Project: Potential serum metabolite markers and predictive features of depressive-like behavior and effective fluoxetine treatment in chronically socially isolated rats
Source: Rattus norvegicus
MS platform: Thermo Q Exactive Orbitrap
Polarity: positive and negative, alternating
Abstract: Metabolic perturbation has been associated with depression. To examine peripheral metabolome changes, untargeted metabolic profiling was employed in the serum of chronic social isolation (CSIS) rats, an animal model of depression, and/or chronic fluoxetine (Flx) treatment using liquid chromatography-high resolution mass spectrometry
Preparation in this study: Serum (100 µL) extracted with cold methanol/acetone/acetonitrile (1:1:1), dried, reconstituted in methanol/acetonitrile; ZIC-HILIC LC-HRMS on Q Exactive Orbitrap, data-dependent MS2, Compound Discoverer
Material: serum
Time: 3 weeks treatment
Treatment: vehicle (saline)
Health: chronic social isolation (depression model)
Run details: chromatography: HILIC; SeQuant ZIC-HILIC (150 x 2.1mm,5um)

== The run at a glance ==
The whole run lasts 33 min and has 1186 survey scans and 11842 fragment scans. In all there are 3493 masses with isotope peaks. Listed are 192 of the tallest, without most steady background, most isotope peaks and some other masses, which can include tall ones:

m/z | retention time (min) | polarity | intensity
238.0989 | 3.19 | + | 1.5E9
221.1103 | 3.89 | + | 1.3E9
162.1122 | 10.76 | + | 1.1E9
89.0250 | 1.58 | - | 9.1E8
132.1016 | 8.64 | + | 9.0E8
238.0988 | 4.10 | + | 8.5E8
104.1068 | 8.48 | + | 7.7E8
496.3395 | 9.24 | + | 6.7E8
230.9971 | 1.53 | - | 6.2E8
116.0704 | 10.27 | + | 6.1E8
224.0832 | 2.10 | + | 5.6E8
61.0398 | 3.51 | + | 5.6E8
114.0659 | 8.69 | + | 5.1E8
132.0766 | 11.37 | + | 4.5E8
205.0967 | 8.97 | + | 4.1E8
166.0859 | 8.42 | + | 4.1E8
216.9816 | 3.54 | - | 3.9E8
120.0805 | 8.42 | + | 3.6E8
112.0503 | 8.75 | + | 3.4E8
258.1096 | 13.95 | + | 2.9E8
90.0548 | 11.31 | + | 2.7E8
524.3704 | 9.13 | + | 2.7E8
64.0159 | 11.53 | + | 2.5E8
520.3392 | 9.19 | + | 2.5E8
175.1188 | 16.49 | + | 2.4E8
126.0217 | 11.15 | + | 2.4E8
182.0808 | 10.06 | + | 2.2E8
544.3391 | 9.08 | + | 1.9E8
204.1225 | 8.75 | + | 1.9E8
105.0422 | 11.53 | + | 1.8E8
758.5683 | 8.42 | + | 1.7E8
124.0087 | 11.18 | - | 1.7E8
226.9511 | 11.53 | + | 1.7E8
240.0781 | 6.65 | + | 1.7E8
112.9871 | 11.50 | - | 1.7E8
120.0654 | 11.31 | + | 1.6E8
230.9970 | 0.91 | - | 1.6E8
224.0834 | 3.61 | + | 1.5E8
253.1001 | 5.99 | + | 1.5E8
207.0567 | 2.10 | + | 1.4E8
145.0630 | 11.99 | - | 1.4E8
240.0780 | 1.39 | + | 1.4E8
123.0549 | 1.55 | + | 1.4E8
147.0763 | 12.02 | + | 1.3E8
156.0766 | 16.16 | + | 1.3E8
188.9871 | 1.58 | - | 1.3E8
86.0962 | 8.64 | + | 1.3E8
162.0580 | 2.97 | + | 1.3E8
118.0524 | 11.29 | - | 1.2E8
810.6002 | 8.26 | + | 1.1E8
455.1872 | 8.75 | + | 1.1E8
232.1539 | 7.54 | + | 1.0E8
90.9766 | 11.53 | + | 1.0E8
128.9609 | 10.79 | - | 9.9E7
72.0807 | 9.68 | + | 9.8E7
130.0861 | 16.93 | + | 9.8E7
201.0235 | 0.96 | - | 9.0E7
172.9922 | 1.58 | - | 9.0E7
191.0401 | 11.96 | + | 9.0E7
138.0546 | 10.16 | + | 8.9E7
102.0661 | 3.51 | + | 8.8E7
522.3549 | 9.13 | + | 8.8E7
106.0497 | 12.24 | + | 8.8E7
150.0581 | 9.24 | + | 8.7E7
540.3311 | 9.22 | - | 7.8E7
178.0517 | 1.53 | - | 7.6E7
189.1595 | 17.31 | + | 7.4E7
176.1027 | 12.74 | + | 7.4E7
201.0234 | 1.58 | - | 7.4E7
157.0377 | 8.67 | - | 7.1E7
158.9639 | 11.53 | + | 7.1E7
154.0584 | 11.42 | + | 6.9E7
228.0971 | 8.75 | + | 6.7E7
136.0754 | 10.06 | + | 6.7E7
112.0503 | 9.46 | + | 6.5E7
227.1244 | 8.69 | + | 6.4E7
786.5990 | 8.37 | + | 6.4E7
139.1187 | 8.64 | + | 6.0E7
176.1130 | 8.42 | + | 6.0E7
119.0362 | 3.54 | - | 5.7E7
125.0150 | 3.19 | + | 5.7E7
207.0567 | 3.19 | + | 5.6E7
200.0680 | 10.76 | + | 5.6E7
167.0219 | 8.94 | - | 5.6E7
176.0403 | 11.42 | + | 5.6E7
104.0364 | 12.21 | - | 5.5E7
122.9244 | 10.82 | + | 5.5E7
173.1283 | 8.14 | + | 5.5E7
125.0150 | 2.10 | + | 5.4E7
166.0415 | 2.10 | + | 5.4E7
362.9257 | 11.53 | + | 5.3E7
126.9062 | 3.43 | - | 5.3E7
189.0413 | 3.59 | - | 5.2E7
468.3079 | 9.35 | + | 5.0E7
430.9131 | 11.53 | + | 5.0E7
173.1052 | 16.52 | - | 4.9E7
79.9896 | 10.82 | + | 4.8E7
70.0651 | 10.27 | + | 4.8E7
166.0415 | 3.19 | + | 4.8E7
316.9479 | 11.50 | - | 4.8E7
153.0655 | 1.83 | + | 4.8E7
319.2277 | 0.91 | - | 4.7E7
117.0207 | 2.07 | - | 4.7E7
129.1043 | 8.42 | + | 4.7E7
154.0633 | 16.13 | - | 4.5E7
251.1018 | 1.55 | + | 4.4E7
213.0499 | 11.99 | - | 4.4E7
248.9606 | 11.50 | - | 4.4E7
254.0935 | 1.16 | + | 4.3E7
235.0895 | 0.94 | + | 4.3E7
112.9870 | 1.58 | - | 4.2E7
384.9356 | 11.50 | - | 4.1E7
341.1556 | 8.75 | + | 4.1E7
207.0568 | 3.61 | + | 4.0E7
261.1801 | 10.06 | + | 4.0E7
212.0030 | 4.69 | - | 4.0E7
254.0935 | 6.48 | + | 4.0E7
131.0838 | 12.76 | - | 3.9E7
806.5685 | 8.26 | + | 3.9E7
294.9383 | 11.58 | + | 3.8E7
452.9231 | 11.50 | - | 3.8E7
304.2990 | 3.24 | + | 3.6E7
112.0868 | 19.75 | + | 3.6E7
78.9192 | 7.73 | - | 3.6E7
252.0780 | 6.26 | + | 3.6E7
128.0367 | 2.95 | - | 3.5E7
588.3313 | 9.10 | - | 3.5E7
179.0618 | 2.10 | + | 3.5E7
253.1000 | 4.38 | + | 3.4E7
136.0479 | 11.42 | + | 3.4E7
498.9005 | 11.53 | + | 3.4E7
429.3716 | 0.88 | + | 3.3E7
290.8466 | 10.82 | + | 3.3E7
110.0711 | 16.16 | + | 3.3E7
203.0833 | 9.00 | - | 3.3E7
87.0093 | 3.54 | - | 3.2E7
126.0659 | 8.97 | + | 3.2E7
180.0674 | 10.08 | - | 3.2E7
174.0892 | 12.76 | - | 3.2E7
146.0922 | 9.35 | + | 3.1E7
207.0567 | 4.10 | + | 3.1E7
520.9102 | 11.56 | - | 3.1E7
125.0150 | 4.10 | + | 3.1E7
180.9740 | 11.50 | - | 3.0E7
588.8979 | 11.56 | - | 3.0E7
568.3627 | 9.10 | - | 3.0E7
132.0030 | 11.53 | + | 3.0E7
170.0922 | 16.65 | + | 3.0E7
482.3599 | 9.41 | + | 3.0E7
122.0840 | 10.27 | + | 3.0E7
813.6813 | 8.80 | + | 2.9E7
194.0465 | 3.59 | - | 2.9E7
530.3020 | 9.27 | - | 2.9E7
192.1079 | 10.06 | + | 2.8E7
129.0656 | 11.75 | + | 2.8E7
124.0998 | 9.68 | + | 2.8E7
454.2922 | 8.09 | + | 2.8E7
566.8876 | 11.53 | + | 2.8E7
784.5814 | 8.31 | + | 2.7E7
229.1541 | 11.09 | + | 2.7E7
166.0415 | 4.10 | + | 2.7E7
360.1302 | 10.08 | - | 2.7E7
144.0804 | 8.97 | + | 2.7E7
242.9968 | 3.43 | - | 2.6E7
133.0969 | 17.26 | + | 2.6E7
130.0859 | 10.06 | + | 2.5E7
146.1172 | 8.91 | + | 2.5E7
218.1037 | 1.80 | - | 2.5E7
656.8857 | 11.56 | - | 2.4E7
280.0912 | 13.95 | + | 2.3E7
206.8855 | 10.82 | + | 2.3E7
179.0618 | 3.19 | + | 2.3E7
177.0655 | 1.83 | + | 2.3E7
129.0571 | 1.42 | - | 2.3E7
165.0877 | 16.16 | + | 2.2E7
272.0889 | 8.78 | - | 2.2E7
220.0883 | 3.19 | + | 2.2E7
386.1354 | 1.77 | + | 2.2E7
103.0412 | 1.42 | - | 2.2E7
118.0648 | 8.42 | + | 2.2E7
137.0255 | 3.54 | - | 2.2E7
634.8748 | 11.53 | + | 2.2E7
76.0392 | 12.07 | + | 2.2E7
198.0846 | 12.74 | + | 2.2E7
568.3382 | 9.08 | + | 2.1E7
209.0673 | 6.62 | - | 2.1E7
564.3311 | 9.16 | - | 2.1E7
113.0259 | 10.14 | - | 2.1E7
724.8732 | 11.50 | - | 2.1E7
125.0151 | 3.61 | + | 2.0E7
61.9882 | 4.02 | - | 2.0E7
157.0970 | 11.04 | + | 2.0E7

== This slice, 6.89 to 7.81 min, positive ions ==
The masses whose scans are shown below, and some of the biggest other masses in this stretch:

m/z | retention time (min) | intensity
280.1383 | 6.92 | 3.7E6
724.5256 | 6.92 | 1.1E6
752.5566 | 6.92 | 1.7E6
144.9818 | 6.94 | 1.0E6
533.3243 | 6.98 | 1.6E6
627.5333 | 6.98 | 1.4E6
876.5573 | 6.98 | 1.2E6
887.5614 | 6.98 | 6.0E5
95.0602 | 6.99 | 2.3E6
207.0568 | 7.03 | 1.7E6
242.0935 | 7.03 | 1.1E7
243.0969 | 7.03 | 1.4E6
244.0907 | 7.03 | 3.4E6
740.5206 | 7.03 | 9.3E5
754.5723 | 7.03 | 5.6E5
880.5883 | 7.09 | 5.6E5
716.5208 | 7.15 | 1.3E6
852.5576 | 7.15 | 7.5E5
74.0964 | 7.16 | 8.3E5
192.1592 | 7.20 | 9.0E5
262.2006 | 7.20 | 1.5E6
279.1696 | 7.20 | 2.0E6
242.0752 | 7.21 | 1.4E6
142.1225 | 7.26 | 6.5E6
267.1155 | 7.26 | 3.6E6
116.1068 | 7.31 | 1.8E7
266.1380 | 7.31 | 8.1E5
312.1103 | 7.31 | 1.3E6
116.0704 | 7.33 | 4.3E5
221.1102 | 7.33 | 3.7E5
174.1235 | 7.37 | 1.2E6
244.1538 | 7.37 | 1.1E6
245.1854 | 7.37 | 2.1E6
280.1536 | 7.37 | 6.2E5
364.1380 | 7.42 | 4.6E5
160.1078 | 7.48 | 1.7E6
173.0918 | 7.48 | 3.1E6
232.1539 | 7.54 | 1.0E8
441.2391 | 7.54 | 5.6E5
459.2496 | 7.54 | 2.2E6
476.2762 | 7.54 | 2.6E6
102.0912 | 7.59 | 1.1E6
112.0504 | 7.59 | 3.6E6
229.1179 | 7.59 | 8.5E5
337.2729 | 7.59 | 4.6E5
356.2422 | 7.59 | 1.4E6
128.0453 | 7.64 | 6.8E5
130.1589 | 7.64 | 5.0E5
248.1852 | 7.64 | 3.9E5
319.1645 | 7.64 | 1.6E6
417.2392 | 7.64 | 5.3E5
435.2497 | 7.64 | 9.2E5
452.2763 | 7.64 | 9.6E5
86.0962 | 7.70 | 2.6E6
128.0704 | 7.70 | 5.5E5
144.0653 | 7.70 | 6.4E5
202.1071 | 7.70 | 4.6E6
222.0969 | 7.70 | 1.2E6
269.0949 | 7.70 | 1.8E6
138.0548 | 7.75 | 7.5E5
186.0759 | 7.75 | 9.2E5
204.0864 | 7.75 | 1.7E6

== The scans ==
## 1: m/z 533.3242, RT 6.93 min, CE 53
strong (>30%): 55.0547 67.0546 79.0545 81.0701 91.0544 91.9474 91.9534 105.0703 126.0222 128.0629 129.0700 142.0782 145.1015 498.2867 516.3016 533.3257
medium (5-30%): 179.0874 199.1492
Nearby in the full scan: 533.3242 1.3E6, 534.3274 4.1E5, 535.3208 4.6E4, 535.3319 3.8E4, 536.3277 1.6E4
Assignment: C26H49N2O7S+; most likely C26H45NO7S as [M+NH4]+. No structure assigned. Confidence 0.71.
Peak formulas, by exact mass:
- 55.0547 C4H7+
- 67.0546 C5H7+
- 79.0545 C6H7+
- 81.0701 C6H9+
- 91.0544 C7H7+
- 105.0703 C8H9+
- 126.0222 C2H8NO3S+
- 128.0629 C10H8+•
- 129.0700 C10H9+
- 142.0782 C11H10+•
- 145.1015 C11H13+
- 199.1492 C15H19+
- 516.3016 C26H46NO7S+
- 533.3257 C26H49N2O7S+ precursor
Possible structures for C26H45NO7S [M+NH4]+ (probability):
- CC(CCC(=O)O)C1CCC2C3C(O)CC4CC(NCCS(=O)(=O)O)CCC4(C)C3CC(O)C12C: 0.06
- Taurocholic acid, CC(CCC(=O)NCCS(=O)(=O)O)C1CCC2C3C(O)CC4CC(O)CCC4(C)C3CC(O)C12C: 0.04
- taurohyocholic acid, CC(CCC(=O)NCCS(=O)(=O)O)C1CCC2C3C(O)C(O)C4CC(O)CCC4(C)C3CCC12C: 0.03
- something else: 0.87

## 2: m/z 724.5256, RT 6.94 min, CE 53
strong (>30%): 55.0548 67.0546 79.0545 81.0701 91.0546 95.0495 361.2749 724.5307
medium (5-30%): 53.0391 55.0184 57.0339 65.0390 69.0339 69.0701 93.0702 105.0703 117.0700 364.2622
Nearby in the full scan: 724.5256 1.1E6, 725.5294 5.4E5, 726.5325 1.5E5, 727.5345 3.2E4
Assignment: C41H75NO7P+; most likely C41H74NO7P as [M+H]+. No structure assigned. Confidence 0.95. Likely class: Glycerophospholipids.
Peak formulas, by exact mass:
- 53.0391 C4H5+
- 55.0184 C3H3O+
- 55.0548 C4H7+
- 57.0339 C3H5O+
- 65.0390 C5H5+
- 67.0546 C5H7+
- 69.0339 C4H5O+
- 69.0701 C5H9+
- 79.0545 C6H7+
- 81.0701 C6H9+
- 91.0546 C7H7+
- 93.0702 C7H9+
- 95.0495 C6H7O+
- 105.0703 C8H9+
- 117.0700 C9H9+
- 361.2749 C23H37O3+
- 364.2622 C18H39NO4P+
- 724.5307 C41H75NO7P+ precursor

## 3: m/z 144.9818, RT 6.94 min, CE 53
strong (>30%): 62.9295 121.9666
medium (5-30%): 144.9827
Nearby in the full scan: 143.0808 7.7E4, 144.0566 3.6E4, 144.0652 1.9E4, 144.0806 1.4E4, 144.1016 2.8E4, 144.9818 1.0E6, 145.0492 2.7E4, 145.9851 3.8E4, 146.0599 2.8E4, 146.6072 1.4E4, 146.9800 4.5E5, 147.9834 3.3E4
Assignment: Reads as inorganic or metal-containing ion. This scan alone may not settle the call. Confidence 0.78.

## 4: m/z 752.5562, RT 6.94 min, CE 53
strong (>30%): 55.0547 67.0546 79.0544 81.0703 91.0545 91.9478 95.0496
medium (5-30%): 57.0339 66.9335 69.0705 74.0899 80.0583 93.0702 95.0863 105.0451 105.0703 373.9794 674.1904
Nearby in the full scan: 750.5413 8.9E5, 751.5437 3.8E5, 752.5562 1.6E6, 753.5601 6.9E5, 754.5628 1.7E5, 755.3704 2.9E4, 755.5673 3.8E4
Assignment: The ion is C43H79NO7P+. This scan alone may not settle the call. Confidence 0.95.
Peak formulas, by exact mass:
- 55.0547 C4H7+
- 57.0339 C3H5O+
- 67.0546 C5H7+
- 69.0705 C5H9+
- 79.0544 C6H7+
- 81.0703 C6H9+
- 91.0545 C7H7+
- 93.0702 C7H9+
- 95.0496 C6H7O+
- 95.0863 C7H11+
- 105.0703 C8H9+

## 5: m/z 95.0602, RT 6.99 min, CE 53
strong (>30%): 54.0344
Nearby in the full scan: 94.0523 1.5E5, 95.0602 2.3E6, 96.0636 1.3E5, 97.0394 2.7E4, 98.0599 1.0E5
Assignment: The ion is C5H7N2+. This scan alone may not settle the call. Confidence 0.98.
Peak formulas, by exact mass:
- 54.0344 C3H4N+

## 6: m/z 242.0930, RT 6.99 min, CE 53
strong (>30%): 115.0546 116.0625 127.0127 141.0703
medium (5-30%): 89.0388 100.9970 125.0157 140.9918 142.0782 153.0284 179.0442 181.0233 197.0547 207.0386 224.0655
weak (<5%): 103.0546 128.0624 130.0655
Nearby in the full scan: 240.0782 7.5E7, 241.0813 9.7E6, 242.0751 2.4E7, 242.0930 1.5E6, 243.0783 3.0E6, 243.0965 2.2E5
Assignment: No confident formula. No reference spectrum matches. The spectrum may be mixed.

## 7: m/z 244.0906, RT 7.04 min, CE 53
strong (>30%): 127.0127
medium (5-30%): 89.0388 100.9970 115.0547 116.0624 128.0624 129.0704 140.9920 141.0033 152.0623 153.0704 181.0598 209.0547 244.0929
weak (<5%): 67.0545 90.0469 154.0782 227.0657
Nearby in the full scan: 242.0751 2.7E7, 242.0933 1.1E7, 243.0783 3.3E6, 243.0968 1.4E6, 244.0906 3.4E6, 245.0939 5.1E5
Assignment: Neutral losses: H2O + NH3 to 209.0547. No confident formula. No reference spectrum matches.

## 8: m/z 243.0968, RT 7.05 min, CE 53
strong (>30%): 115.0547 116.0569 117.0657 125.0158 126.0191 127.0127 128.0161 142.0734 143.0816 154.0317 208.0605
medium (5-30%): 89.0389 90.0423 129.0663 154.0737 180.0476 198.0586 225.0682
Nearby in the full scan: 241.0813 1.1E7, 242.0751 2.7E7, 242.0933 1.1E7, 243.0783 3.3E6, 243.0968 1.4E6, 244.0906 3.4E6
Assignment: Neutral losses: H2O + NH3 to 208.0605. No confident formula. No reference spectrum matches. The spectrum may be mixed.

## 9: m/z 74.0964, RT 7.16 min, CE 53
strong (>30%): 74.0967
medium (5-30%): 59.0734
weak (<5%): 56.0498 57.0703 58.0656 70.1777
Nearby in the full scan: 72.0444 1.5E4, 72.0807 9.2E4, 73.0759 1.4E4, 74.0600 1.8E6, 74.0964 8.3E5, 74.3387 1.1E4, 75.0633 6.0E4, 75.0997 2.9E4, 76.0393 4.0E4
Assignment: The ion is C4H12N+. Confidence 1.00. The spectrum may be mixed.
Peak formulas, by exact mass:
- 57.0703 C4H9+
- 58.0656 C3H8N+
- 74.0967 C4H12N+ precursor

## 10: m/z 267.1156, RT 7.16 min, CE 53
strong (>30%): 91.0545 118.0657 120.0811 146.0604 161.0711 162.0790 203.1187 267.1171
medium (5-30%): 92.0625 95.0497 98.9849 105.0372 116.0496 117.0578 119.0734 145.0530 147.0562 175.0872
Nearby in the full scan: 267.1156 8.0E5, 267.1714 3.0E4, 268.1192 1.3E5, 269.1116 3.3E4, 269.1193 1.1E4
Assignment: Formula candidates: C13H19N2O2S+, score 0.85. Top candidate: [M+H]+ of C13H18N2O2S. Under C13H19N2O2S+: fragments: 203.1187 C12H15N2O+, 175.0872 C10H11N2O+, 161.0711 C9H9N2O+, 147.0562 C8H7N2O+, 146.0604 C9H8NO+, 120.0811 C8H10N+, 118.0657 C8H8N+, 116.0496 C8H6N+, 105.0372 C4H9OS+, 95.0497 C6H7O+, 91.0545 C7H7+. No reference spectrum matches.

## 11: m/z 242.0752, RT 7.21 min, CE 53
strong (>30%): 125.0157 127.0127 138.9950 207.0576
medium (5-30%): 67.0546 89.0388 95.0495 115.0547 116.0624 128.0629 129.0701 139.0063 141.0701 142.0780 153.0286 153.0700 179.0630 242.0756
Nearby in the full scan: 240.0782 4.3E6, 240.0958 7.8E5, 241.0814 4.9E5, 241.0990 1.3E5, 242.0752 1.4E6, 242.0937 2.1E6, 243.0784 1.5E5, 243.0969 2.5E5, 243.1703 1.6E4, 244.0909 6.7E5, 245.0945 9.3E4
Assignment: The ion is C12H15ClNO2+. What was isolated is the M+2 isotope of that ion. Confidence 0.97. The spectrum may be mixed.

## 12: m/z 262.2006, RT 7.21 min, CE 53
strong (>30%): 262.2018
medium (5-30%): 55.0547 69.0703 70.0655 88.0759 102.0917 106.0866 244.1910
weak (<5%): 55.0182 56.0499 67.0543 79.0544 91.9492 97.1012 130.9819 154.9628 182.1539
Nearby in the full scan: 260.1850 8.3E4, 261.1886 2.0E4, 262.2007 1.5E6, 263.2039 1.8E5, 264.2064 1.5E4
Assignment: C13H28NO4+; most likely C13H27NO4 as [M+H]+. No structure assigned. Confidence 0.95.
Peak formulas, by exact mass:
- 55.0182 C3H3O+
- 55.0547 C4H7+
- 56.0499 C3H6N+
- 67.0543 C5H7+
- 69.0703 C5H9+
- 70.0655 C4H8N+
- 79.0544 C6H7+
- 88.0759 C4H10NO+
- 97.1012 C7H13+
- 102.0917 C5H12NO+
- 106.0866 C4H12NO2+
- 182.1539 C11H20NO+
- 244.1910 C13H26NO3+
- 262.2018 C13H28NO4+ precursor
Possible structures for C13H27NO4 [M+H]+ (probability):
- O=C(O)CCCCCCCCN(CCO)CCO (in silico): 0.15
- something else: 0.85

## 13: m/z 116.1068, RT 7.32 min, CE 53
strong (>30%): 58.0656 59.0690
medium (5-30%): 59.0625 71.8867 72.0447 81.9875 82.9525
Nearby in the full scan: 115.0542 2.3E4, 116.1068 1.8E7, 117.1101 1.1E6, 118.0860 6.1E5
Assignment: The ion is C6H14NO+. Confidence 0.99.
Peak formulas, by exact mass:
- 58.0656 C3H8N+
- 72.0447 C3H6NO+

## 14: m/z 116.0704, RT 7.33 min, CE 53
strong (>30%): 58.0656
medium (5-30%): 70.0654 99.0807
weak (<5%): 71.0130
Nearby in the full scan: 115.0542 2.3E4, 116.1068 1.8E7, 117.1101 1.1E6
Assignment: C5H10NO2+; most likely C5H9NO2 as [M+H]+. No structure assigned. Confidence 0.97.
Peak formulas, by exact mass:
- 58.0656 C3H8N+
- 70.0654 C4H8N+

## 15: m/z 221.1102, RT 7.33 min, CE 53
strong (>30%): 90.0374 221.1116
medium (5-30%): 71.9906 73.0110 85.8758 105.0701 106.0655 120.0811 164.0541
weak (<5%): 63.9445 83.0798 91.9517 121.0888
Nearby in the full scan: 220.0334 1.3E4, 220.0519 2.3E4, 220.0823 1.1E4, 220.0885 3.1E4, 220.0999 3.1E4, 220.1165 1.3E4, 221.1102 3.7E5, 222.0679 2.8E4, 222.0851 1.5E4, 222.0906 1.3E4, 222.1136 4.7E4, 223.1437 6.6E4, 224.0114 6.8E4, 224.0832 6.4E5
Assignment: Xylazine, Cc1cccc(C)c1NC1=NCCCS1 or a close isomer (C12H16N2S, [M+H]+). Confidence 0.95.
Peak formulas, by exact mass:
- 71.9906 C2H2NS+
- 73.0110 C3H5S+
- 90.0374 C3H8NS+
- 105.0701 C8H9+
- 106.0655 C7H8N+
- 120.0811 C8H10N+
- 121.0888 C8H11N+•
- 164.0541 C9H10NS+
- 221.1116 C12H17N2S+ precursor
Possible structures for C12H16N2S [M+H]+ (probability):
- Xylazine, Cc1cccc(C)c1NC1=NCCCS1: 0.47
- something else: 0.53

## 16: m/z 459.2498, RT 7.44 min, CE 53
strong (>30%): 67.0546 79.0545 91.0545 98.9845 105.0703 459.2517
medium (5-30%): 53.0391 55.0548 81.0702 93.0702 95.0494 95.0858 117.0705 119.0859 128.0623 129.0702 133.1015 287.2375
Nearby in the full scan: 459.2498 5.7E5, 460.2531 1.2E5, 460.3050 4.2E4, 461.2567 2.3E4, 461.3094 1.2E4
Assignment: Ion C23H40O7P+; neutral C23H39O7P, RDBE 5; structure open.
Peak formulas, by exact mass:
- 53.0391 C4H5+
- 55.0548 C4H7+
- 67.0546 C5H7+
- 79.0545 C6H7+
- 81.0702 C6H9+
- 91.0545 C7H7+
- 93.0702 C7H9+
- 95.0494 C6H7O+
- 95.0858 C7H11+
- 98.9845 H4O4P+
- 105.0703 C8H9+
- 117.0705 C9H9+
- 119.0859 C9H11+
- 128.0623 C10H8+•
- 129.0702 C10H9+
- 133.1015 C10H13+
- 287.2375 C20H31O+
- 459.2517 C23H40O7P+ precursor

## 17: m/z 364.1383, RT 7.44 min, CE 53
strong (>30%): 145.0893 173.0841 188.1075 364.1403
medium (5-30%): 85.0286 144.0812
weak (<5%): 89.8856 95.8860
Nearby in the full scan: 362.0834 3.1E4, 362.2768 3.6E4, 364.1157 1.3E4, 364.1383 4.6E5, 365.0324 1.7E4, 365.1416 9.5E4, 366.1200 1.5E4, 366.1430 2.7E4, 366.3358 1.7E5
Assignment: Formula only (level 4): ion C18H22NO7+; adduct uncertain.
Peak formulas, by exact mass:
- 85.0286 C4H5O2+
- 144.0812 C10H10N+
- 145.0893 C10H11N+•
- 173.0841 C11H11NO+•
- 188.1075 C12H14NO+
- 364.1403 C18H22NO7+ precursor

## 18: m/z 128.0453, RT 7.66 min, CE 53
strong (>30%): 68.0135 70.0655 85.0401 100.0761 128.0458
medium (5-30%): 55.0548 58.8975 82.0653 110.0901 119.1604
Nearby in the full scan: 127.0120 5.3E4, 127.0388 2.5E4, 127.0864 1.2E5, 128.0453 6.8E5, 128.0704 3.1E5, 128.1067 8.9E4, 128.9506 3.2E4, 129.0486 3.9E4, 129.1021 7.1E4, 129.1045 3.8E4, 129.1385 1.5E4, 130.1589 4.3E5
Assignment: C4H6N3O2+; most likely C4H5N3O2 as [M+H]+. No structure assigned. Confidence 0.98.
Peak formulas, by exact mass:
- 68.0135 C3H2NO+
- 85.0401 C3H5N2O+
- 128.0458 C4H6N3O2+ precursor
Possible structures for C4H5N3O2 [M+H]+ (probability):
- 6-amino-1H-pyrimidine-2,4-dione, Nc1cc(=O)[nH]c(=O)[nH]1: 0.45
- 1,5-dihydro-1,3,5-triazepine-2,4-dione, O=C1NC=CNC(=O)N1: 0.12
- 1,2-dihydro-1,2,4-triazepine-3,5-dione, O=C1C=CNNC(=O)N1: 0.08
- 6-methylidene-1,3,5-triazinane-2,4-dione, C=C1NC(=O)NC(=O)N1: 0.06
- something else: 0.29

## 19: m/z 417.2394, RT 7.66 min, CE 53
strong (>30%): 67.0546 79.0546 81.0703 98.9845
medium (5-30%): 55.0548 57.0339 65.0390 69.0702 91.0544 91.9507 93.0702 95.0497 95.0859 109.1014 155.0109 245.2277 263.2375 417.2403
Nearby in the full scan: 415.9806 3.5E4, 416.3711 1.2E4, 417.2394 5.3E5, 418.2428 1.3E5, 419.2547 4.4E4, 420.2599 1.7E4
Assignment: Ion formula probably C21H38O6P+. Confidence 0.64.
Peak formulas, by exact mass:
- 55.0548 C4H7+
- 57.0339 C3H5O+
- 65.0390 C5H5+
- 67.0546 C5H7+
- 69.0702 C5H9+
- 79.0546 C6H7+
- 81.0703 C6H9+
- 91.0544 C7H7+
- 93.0702 C7H9+
- 95.0497 C6H7O+
- 95.0859 C7H11+
- 98.9845 H4O4P+
- 109.1014 C8H13+
- 155.0109 C3H8O5P+
- 245.2277 C18H29+
- 263.2375 C18H31O+
- 417.2403 C21H38O6P+ precursor
Possible structures for C21H37O6P [M+H]+ (probability):
- CPA(18:2(9Z,12Z)/0:0), CCCCCC=CCC=CCCCCCCCC(=O)OCC1COP(=O)(O)O1: 0.43
- something else: 0.57

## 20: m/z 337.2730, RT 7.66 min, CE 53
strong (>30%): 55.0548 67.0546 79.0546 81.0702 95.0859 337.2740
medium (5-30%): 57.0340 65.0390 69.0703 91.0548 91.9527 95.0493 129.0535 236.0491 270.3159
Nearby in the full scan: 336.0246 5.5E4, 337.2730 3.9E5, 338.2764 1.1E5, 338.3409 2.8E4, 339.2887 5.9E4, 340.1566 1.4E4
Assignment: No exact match. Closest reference: MG 18:1 ([M+H-H2O]+ 339.2894), shifted by -2.0157 (-H2). Ion formula C21H37O3+. The scaffold is a hypothesis.
Peak formulas, by exact mass:
- 55.0548 C4H7+
- 57.0340 C3H5O+
- 65.0390 C5H5+
- 67.0546 C5H7+
- 69.0703 C5H9+
- 79.0546 C6H7+
- 81.0702 C6H9+
- 91.0548 C7H7+
- 95.0493 C6H7O+
- 95.0859 C7H11+
- 337.2740 C21H37O3+ precursor

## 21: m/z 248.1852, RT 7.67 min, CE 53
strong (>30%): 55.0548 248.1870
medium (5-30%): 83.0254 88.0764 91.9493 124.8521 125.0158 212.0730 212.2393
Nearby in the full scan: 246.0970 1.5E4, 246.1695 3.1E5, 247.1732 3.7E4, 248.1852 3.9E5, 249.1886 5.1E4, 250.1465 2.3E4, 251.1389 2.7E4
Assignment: Ion formula probably C12H26NO4+.

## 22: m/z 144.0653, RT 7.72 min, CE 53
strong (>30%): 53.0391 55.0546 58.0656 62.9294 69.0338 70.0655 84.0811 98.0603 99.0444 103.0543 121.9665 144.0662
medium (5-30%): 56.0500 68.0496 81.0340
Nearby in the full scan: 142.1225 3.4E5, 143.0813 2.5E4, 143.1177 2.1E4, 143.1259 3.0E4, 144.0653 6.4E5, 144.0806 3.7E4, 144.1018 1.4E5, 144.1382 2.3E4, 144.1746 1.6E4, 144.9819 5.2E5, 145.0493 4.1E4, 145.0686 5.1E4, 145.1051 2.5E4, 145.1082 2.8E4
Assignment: Ion formula probably C6H10NO3+. Confidence 0.66.
Peak formulas, by exact mass:
- 53.0391 C4H5+
- 55.0546 C4H7+
- 56.0500 C3H6N+
- 58.0656 C3H8N+
- 68.0496 C4H6N+
- 69.0338 C4H5O+
- 70.0655 C4H8N+
- 81.0340 C5H5O+
- 98.0603 C5H8NO+
- 99.0444 C5H7O2+
- 144.0662 C6H10NO3+ precursor

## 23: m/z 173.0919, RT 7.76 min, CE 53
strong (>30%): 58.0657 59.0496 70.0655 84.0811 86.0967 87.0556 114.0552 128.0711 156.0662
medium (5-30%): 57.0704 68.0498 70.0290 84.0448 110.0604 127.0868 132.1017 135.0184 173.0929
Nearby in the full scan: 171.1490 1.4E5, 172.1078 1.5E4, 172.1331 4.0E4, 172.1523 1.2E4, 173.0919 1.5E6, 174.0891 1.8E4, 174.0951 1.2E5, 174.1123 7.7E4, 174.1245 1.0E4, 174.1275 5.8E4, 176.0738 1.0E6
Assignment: Tentatively prop-2-enyl (2S)-2,4-diamino-4-oxobutanoate, C=CCOC(=O)C(N)CC(N)=O (C7H12N2O3, [M+H]+). Confidence 0.54.
Peak formulas, by exact mass:
- 57.0704 C4H9+
- 58.0657 C3H8N+
- 59.0496 C3H7O+
- 68.0498 C4H6N+
- 70.0290 C3H4NO+
- 70.0655 C4H8N+
- 84.0448 C4H6NO+
- 84.0811 C5H10N+
- 86.0967 C5H12N+
- 87.0556 C3H7N2O+
- 110.0604 C6H8NO+
- 114.0552 C5H8NO2+
- 127.0868 C6H11N2O+
- 128.0711 C6H10NO2+
- 156.0662 C7H10NO3+
- 173.0929 C7H13N2O3+ precursor
Possible structures for C7H12N2O3 [M+H]+ (probability):
- prop-2-enyl (2S)-2,4-diamino-4-oxobutanoate, C=CCOC(=O)C(N)CC(N)=O: 0.54
- 4-amino-4-oxo-2-(prop-2-enylamino)butanoic acid, C=CCNC(CC(N)=O)C(=O)O: 0.04
- something else: 0.42

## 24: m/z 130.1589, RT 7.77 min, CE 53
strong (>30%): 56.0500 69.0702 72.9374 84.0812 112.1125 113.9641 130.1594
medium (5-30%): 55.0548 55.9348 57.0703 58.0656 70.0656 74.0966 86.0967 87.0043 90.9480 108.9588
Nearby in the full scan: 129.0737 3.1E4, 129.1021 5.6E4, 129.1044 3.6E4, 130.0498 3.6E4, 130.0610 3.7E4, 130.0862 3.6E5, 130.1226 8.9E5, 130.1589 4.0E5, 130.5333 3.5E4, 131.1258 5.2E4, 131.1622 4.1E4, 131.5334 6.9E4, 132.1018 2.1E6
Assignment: The ion is C8H20N+. The spectrum may be mixed.

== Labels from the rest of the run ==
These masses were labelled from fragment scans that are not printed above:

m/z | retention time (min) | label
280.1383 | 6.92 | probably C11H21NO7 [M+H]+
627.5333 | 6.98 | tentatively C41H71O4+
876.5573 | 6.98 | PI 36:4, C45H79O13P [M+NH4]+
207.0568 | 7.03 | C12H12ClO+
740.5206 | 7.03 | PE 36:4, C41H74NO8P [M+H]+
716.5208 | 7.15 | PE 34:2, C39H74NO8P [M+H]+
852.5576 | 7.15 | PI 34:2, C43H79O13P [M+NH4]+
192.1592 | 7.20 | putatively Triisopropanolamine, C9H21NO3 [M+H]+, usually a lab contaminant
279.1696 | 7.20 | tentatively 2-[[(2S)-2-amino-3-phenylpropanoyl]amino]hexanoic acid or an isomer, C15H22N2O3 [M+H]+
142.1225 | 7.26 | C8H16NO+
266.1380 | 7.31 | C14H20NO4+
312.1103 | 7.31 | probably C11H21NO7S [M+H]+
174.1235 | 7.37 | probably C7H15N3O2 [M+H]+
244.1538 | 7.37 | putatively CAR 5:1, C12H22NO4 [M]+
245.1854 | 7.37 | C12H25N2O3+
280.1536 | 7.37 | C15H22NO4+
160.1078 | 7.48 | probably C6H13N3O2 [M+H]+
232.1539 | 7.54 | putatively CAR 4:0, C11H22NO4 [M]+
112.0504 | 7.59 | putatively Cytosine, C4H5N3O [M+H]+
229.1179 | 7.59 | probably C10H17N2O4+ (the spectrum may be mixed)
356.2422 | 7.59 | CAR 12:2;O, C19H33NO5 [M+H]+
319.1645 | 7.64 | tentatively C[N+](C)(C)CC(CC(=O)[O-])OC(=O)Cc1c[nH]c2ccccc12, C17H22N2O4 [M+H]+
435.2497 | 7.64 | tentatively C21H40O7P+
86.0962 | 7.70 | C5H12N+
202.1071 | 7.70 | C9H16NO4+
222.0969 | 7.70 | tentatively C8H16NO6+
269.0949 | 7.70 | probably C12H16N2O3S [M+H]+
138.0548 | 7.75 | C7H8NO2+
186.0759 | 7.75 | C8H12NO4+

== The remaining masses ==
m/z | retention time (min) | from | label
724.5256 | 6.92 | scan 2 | probably C41H74NO7P [M+H]+
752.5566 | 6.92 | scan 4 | probably C43H79NO7P+
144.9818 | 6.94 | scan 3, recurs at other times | probably an inorganic or metal-containing ion (perhaps background, or a peak's tail)
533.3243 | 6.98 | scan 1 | probably C26H45NO7S [M+NH4]+
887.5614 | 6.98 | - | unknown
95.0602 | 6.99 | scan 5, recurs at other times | probably C5H7N2+ (perhaps background, or a peak's tail)
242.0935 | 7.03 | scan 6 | unknown
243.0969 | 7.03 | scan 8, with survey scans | probably an isotope peak of 242.0935
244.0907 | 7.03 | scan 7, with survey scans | probably an isotope peak of 242.0935
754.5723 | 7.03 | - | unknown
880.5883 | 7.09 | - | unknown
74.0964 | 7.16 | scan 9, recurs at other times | C4H12N+ (the spectrum may be mixed) (perhaps background, or a peak's tail)
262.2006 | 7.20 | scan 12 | probably C13H27NO4 [M+H]+
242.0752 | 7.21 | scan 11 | perhaps an isotope peak of C12H15ClNO2+
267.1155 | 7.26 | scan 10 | unknown
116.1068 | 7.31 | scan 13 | C6H14NO+
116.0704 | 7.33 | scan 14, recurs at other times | probably C5H9NO2 [M+H]+ (perhaps background, or a peak's tail)
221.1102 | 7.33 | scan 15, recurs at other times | Xylazine or an isomer, C12H16N2S [M+H]+ (perhaps background, or a peak's tail)
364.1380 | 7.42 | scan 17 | C18H22NO7+
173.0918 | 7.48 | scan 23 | tentatively prop-2-enyl (2S)-2,4-diamino-4-oxobutanoate, C7H12N2O3 [M+H]+
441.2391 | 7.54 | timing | probably [M+H-H2O]+ of the molecule that gives 459.2496 (C23H39O7P)
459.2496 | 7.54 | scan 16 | C23H40O7P+, which with 476.2762 and 441.2391 fits [M+H]+ of C23H39O7P
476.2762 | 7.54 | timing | probably [M+NH4]+ of the molecule that gives 459.2496 (C23H39O7P)
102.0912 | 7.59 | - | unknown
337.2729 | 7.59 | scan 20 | C21H37O3+
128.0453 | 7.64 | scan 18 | probably C4H5N3O2 [M+H]+
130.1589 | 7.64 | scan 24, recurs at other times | probably C8H20N+ (the spectrum may be mixed) (perhaps background, or a peak's tail)
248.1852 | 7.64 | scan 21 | tentatively C12H26NO4+
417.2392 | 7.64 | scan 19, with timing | probably [M+H-H2O]+ of the molecule that gives 435.2497 (tentatively C21H39O7P)
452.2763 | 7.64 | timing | probably [M+NH4]+ of the molecule that gives 435.2497 (tentatively C21H39O7P)
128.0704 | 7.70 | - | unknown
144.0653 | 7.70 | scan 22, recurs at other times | tentatively C6H10NO3+ (perhaps background, or a peak's tail)
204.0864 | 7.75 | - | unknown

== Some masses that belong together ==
- At 7.54 min, 3 masses probably come from one molecule, C23H39O7P: 459.2496 [M+H]+, 476.2762 [M+NH4]+ and 441.2391 [M+H-H2O]+.
- At 7.64 min, 3 masses probably come from one molecule, C21H39O7P: 435.2497 [M+H]+, 452.2763 [M+NH4]+ and 417.2392 [M+H-H2O]+.